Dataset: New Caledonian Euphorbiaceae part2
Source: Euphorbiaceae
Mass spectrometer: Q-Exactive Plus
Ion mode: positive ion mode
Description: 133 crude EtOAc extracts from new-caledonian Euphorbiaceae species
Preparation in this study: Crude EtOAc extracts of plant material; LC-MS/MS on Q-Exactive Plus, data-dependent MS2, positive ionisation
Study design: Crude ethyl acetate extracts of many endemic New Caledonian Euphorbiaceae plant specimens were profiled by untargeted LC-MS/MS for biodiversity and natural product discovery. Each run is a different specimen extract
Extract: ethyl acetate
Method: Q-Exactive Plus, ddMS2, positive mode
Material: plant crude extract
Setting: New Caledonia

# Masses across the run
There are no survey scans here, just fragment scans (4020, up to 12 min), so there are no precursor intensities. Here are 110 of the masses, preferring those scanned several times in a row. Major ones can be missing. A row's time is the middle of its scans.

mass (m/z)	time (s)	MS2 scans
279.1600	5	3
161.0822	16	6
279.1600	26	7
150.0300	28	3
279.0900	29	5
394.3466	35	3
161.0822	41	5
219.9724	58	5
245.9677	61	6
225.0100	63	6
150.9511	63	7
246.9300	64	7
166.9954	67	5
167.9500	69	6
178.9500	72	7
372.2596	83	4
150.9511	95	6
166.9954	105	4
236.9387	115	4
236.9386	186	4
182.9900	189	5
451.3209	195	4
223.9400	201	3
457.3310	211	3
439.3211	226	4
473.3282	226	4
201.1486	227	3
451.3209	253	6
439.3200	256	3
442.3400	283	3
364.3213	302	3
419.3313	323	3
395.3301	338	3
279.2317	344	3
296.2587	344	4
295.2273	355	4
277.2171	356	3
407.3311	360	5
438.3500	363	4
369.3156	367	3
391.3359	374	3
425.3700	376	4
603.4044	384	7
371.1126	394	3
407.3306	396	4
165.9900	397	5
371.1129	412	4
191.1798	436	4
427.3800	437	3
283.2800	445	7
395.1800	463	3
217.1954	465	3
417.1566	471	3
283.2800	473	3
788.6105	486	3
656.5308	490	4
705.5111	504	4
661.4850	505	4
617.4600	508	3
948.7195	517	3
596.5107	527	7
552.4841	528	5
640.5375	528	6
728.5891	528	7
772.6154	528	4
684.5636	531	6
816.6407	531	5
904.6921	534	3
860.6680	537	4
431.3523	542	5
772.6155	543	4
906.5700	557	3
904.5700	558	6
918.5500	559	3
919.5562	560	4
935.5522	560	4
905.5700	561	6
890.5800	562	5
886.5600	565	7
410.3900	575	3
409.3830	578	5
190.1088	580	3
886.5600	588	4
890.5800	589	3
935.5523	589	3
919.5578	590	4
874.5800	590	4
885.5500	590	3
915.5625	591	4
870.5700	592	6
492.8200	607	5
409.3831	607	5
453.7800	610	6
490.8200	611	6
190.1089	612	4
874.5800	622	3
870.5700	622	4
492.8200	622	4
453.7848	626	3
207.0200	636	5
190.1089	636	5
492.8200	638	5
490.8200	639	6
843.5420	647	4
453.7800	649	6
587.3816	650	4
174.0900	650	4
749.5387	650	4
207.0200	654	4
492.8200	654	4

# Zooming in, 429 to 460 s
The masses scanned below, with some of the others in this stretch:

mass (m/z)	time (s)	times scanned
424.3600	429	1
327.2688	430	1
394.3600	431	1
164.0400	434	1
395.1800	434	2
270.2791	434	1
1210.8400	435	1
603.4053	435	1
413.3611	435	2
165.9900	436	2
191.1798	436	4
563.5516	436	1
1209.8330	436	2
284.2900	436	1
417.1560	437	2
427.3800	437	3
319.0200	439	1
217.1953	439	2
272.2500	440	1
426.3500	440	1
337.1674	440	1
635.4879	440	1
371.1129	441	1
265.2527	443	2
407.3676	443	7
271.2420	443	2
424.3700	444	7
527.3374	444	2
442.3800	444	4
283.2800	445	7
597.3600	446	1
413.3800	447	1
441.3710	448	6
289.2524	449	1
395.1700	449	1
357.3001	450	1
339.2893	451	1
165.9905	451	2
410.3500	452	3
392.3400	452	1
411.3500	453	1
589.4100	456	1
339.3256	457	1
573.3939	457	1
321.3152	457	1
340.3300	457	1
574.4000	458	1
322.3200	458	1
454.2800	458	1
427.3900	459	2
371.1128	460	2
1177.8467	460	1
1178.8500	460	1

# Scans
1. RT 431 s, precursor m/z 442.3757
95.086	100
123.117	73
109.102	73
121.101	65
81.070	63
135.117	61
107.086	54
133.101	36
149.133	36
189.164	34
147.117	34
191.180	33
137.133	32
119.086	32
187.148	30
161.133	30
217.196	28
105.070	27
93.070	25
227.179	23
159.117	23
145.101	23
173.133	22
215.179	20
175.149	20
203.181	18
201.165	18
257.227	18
Ion formula C30H49O2+; adduct and structure open. Class: Prenol lipids. What was isolated is the M+1 isotope of that ion.

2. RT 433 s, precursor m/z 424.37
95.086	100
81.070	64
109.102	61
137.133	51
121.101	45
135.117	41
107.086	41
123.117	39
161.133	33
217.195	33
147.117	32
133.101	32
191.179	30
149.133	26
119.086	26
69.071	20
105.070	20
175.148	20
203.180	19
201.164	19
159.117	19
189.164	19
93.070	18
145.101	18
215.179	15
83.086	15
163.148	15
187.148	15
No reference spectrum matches. No formula scored well. Small ions: 163.148 C12H19+, 137.133 C10H17+, 119.086 C9H11+, 109.102 C8H13+, 107.086 C8H11+, 105.070 C8H9+, 95.086 C7H11+, 93.070 C7H9+, 83.086 C6H11+, 81.070 C6H9+, 69.071 C5H9+.

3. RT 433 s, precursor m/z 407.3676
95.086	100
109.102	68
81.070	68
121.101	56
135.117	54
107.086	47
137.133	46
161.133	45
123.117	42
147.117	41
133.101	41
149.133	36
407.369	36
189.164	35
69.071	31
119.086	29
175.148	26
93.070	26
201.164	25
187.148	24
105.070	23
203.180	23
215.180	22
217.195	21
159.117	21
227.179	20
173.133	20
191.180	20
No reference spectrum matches. No formula scored well. Small ions: 173.133 C13H17+, 137.133 C10H17+, 119.086 C9H11+, 109.102 C8H13+, 107.086 C8H11+, 105.070 C8H9+, 95.086 C7H11+, 93.070 C7H9+, 81.070 C6H9+, 69.071 C5H9+.

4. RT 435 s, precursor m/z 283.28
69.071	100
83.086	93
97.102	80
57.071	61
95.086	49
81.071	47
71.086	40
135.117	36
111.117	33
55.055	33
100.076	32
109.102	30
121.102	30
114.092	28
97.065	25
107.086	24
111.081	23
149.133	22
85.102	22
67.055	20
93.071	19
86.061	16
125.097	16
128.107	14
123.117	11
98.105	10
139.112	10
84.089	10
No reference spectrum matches. No formula scored well. Small ions: 83.086 C6H11+, 81.071 C6H9+, 71.086 C5H11+, 69.071 C5H9+, 67.055 C5H7+.

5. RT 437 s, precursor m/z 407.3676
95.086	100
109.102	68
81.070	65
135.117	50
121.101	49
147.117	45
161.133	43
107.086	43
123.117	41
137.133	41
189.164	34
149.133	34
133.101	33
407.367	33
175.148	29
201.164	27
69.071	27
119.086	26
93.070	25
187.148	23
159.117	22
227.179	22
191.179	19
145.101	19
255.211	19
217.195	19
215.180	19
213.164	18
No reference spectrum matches. No formula scored well. Small ions: 137.133 C10H17+, 119.086 C9H11+, 109.102 C8H13+, 107.086 C8H11+, 95.086 C7H11+, 93.070 C7H9+, 81.070 C6H9+, 69.071 C5H9+.

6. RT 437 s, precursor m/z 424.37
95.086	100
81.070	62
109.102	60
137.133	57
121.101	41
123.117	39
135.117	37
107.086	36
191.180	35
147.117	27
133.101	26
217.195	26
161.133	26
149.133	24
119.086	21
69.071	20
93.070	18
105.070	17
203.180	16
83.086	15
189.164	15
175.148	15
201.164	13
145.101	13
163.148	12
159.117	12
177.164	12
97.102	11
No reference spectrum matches. No formula scored well. Small ions: 163.148 C12H19+, 137.133 C10H17+, 119.086 C9H11+, 109.102 C8H13+, 107.086 C8H11+, 105.070 C8H9+, 97.102 C7H13+, 95.086 C7H11+, 93.070 C7H9+, 83.086 C6H11+, 81.070 C6H9+, 69.071 C5H9+.

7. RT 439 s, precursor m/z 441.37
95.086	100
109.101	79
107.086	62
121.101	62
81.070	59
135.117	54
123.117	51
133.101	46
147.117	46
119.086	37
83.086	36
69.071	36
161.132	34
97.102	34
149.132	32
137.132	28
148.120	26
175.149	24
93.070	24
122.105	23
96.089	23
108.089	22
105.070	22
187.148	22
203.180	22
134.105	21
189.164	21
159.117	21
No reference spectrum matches. No formula scored well. Small ions: 137.132 C10H17+, 119.086 C9H11+, 109.101 C8H13+, 107.086 C8H11+, 105.070 C8H9+, 97.102 C7H13+, 95.086 C7H11+, 93.070 C7H9+, 83.086 C6H11+, 81.070 C6H9+, 69.071 C5H9+.

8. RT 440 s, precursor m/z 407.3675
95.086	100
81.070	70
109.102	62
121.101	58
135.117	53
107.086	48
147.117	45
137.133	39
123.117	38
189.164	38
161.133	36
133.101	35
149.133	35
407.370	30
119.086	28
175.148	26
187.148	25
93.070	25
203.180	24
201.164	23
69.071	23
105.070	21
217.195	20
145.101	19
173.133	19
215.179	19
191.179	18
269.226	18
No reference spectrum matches. No formula scored well. Small ions: 173.133 C13H17+, 137.133 C10H17+, 119.086 C9H11+, 109.102 C8H13+, 107.086 C8H11+, 105.070 C8H9+, 95.086 C7H11+, 93.070 C7H9+, 81.070 C6H9+, 69.071 C5H9+.

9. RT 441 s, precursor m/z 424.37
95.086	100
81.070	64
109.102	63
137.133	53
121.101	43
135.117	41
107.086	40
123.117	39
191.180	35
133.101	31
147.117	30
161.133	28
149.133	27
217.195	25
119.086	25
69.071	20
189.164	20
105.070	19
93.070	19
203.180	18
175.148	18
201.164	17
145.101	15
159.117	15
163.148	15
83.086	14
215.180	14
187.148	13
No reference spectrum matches. No formula scored well. Small ions: 163.148 C12H19+, 137.133 C10H17+, 119.086 C9H11+, 109.102 C8H13+, 107.086 C8H11+, 105.070 C8H9+, 95.086 C7H11+, 93.070 C7H9+, 83.086 C6H11+, 81.070 C6H9+, 69.071 C5H9+.

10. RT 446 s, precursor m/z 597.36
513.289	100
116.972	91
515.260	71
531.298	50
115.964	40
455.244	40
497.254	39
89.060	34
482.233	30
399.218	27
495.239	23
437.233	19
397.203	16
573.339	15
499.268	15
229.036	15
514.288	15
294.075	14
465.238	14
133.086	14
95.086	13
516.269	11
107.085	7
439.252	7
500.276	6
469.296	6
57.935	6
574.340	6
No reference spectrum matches. No formula scored well. Small ions: 107.085 C8H11+, 95.086 C7H11+, 89.060 C4H9O2+. Commonly read as 89.060 (polyethylene glycol unit), though other structures fit.

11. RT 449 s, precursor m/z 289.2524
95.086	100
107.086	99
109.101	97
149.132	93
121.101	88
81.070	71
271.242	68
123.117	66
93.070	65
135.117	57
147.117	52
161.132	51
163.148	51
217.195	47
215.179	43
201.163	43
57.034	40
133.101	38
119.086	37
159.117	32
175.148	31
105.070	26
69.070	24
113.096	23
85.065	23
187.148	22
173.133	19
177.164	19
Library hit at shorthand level: FA 20:3 | C20H34O2 | [M+H-H2O]+.
Peak assignments: 69.070 C5H9+; 81.070 C6H9+; 85.065 C5H9O+; 93.070 C7H9+; 95.086 C7H11+; 105.070 C8H9+; 107.086 C8H11+; 109.101 C8H13+; 119.086 C9H11+; 163.148 C12H19+; 173.133 C13H17+; 177.164 C13H21+; 187.148 C14H19+; 201.163 C15H21+ loss of C5H12O; 215.179 C16H23+ loss of C4H10O; 271.242 C20H31+ loss of H2O

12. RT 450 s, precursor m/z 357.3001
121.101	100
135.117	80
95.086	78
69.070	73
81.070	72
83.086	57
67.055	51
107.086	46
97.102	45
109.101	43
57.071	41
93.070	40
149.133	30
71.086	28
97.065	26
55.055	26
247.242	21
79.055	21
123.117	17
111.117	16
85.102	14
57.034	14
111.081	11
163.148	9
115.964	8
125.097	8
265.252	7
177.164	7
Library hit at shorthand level: MG 18:1 | C21H40O4 | [M+H]+.
Peak assignments: 55.055 C4H7+; 57.034 C3H5O+; 57.071 C4H9+; 67.055 C5H7+; 69.070 C5H9+; 71.086 C5H11+; 79.055 C6H7+; 81.070 C6H9+; 83.086 C6H11+; 85.102 C6H13+; 93.070 C7H9+; 95.086 C7H11+; 97.065 C6H9O+; 97.102 C7H13+; 107.086 C8H11+; 109.101 C8H13+; 111.081 C7H11O+; 111.117 C8H15+; 125.097 C8H13O+; 163.148 C12H19+; 177.164 C13H21+; 247.242 C18H31+; 265.252 C18H33O+ loss of C3H8O3

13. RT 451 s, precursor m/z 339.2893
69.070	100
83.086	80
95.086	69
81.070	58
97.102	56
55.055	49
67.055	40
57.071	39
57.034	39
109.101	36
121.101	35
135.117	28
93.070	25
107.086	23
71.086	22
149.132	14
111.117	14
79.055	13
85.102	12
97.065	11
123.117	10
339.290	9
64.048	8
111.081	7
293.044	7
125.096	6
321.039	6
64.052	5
Elutes with scan 12, and together they fit one molecule, C21H40O4, as [M+H]+ there and [M+H-H2O]+ here. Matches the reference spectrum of MG 18:1: C21H40O4, ion [M+H-H2O]+.
Peak assignments: 55.055 C4H7+; 57.034 C3H5O+; 57.071 C4H9+; 67.055 C5H7+; 69.070 C5H9+; 71.086 C5H11+; 79.055 C6H7+; 81.070 C6H9+; 83.086 C6H11+; 85.102 C6H13+; 93.070 C7H9+; 95.086 C7H11+; 97.065 C6H9O+; 97.102 C7H13+; 107.086 C8H11+; 109.101 C8H13+; 111.081 C7H11O+; 111.117 C8H15+; 125.096 C8H13O+; 339.290 C21H39O3+ (precursor)

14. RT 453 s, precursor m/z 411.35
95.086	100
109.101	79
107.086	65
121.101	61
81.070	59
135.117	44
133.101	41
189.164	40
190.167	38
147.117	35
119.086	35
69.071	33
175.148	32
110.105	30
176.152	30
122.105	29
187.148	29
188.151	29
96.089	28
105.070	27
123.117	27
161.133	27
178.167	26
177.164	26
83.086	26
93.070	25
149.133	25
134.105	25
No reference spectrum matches. No formula scored well. Small ions: 119.086 C9H11+, 109.101 C8H13+, 107.086 C8H11+, 105.070 C8H9+, 95.086 C7H11+, 93.070 C7H9+, 83.086 C6H11+, 81.070 C6H9+, 69.071 C5H9+.

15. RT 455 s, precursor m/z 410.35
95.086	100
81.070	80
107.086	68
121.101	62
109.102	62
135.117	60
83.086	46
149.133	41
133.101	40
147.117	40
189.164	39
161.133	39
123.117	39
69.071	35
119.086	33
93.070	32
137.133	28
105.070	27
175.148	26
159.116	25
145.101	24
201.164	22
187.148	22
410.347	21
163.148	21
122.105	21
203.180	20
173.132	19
Ion formula C29H45O+; adduct and structure open. What was isolated is the M+1 isotope of that ion.

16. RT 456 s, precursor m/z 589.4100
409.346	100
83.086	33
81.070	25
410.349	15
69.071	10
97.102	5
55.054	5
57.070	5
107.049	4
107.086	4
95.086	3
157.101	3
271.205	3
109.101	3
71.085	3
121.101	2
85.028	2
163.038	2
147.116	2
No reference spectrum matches. No formula scored well. Small ions: 97.102 C7H13+, 83.086 C6H11+, 81.070 C6H9+, 69.071 C5H9+.

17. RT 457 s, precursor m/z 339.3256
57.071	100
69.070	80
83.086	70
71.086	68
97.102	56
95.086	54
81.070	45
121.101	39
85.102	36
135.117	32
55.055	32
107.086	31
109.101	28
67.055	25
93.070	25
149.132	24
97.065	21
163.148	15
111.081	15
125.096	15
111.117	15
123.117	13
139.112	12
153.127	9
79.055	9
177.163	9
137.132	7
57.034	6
Lipid FA 22:1 (C22H42O2, [M+H]+), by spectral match.
Peak assignments: 55.055 C4H7+; 57.034 C3H5O+; 57.071 C4H9+; 67.055 C5H7+; 69.070 C5H9+; 71.086 C5H11+; 79.055 C6H7+; 81.070 C6H9+; 83.086 C6H11+; 85.102 C6H13+; 93.070 C7H9+; 95.086 C7H11+; 97.065 C6H9O+; 97.102 C7H13+; 107.086 C8H11+; 109.101 C8H13+; 111.081 C7H11O+; 111.117 C8H15+; 125.096 C8H13O+; 139.112 C9H15O+; 163.148 C12H19+

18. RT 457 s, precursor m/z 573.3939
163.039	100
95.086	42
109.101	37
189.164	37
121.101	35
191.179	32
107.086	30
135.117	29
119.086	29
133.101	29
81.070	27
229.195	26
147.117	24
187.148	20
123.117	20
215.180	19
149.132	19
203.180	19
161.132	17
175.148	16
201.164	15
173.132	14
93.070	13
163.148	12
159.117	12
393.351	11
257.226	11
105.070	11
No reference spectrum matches. No formula scored well. Small ions: 173.132 C13H17+, 163.148 C12H19+, 119.086 C9H11+, 109.101 C8H13+, 107.086 C8H11+, 105.070 C8H9+, 95.086 C7H11+, 93.070 C7H9+, 81.070 C6H9+.

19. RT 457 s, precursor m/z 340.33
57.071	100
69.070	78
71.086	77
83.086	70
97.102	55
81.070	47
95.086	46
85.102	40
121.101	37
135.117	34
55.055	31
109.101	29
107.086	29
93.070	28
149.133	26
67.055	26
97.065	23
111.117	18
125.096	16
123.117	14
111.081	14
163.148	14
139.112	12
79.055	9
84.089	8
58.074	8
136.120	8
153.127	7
Tentative composition C22H43O2+. What was isolated is the M+1 isotope of that ion.

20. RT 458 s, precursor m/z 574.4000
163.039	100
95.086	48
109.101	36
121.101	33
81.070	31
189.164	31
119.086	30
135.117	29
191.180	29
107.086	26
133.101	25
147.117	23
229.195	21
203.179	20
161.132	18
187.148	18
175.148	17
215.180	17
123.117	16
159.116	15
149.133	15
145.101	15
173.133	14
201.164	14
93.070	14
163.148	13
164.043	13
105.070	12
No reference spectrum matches. No formula scored well. Small ions: 173.133 C13H17+, 163.148 C12H19+, 119.086 C9H11+, 109.101 C8H13+, 107.086 C8H11+, 105.070 C8H9+, 95.086 C7H11+, 93.070 C7H9+, 81.070 C6H9+.

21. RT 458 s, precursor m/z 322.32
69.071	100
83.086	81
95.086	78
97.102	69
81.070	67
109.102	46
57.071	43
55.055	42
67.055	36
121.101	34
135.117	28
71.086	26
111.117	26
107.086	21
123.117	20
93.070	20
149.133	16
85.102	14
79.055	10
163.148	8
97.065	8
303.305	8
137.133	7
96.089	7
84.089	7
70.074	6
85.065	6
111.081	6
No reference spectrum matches. No formula scored well. Small ions: 163.148 C12H19+, 137.133 C10H17+, 111.117 C8H15+, 111.081 C7H11O+, 109.102 C8H13+, 107.086 C8H11+, 97.102 C7H13+, 97.065 C6H9O+, 95.086 C7H11+, 93.070 C7H9+, 85.102 C6H13+, 85.065 C5H9O+, 83.086 C6H11+, 81.070 C6H9+, 79.055 C6H7+, 71.086 C5H11+, 69.071 C5H9+, 67.055 C5H7+, 57.071 C4H9+, 55.055 C4H7+.

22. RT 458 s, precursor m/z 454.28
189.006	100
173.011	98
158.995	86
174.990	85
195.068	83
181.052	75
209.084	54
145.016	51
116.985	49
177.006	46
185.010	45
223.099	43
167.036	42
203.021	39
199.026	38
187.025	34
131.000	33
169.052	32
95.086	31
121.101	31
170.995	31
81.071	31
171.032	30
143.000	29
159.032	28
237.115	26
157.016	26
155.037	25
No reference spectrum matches. No formula scored well. Small ions: 95.086 C7H11+, 81.071 C6H9+.

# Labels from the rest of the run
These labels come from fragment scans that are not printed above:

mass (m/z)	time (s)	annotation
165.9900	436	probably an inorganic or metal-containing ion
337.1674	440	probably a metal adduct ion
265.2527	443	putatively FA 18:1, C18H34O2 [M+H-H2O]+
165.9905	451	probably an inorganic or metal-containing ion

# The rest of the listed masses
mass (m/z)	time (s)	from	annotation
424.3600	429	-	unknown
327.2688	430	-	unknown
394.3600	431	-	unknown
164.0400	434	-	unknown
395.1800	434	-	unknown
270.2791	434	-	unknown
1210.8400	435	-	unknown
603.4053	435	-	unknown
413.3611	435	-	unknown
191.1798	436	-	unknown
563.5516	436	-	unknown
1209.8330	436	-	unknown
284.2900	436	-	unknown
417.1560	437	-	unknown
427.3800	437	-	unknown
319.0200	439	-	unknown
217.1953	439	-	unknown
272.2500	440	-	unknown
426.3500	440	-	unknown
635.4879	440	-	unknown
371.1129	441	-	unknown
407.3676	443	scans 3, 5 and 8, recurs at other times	unknown (perhaps background, or a peak's tail)
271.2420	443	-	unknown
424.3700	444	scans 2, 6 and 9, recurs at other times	unknown (perhaps background, or a peak's tail)
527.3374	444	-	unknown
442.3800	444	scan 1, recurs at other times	perhaps an isotope peak of C30H49O2+ (perhaps background, or a peak's tail)
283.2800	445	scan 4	unknown
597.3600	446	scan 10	unknown
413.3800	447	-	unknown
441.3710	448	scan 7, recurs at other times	unknown (perhaps background, or a peak's tail)
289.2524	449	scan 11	putatively FA 20:3, C20H34O2 [M+H-H2O]+
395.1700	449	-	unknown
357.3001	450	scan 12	putatively MG 18:1, C21H40O4 [M+H]+
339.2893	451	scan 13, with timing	probably [M+H-H2O]+ of the molecule that gives 357.3001 (putatively MG 18:1)
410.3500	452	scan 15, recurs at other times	perhaps an isotope peak of C29H45O+ (perhaps background, or a peak's tail)
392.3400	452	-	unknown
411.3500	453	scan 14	unknown
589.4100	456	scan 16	unknown
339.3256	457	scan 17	putatively FA 22:1, C22H42O2 [M+H]+
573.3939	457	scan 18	unknown
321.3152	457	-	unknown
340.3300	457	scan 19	perhaps an isotope peak of C22H43O2+
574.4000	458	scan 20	unknown
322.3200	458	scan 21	unknown
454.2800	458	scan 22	unknown
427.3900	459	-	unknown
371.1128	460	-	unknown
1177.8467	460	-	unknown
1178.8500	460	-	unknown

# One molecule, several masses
- At 450 s, 2 masses probably come from one molecule, putatively MG 18:1 (C21H40O4): 357.3001 [M+H]+ and 339.2893 [M+H-H2O]+.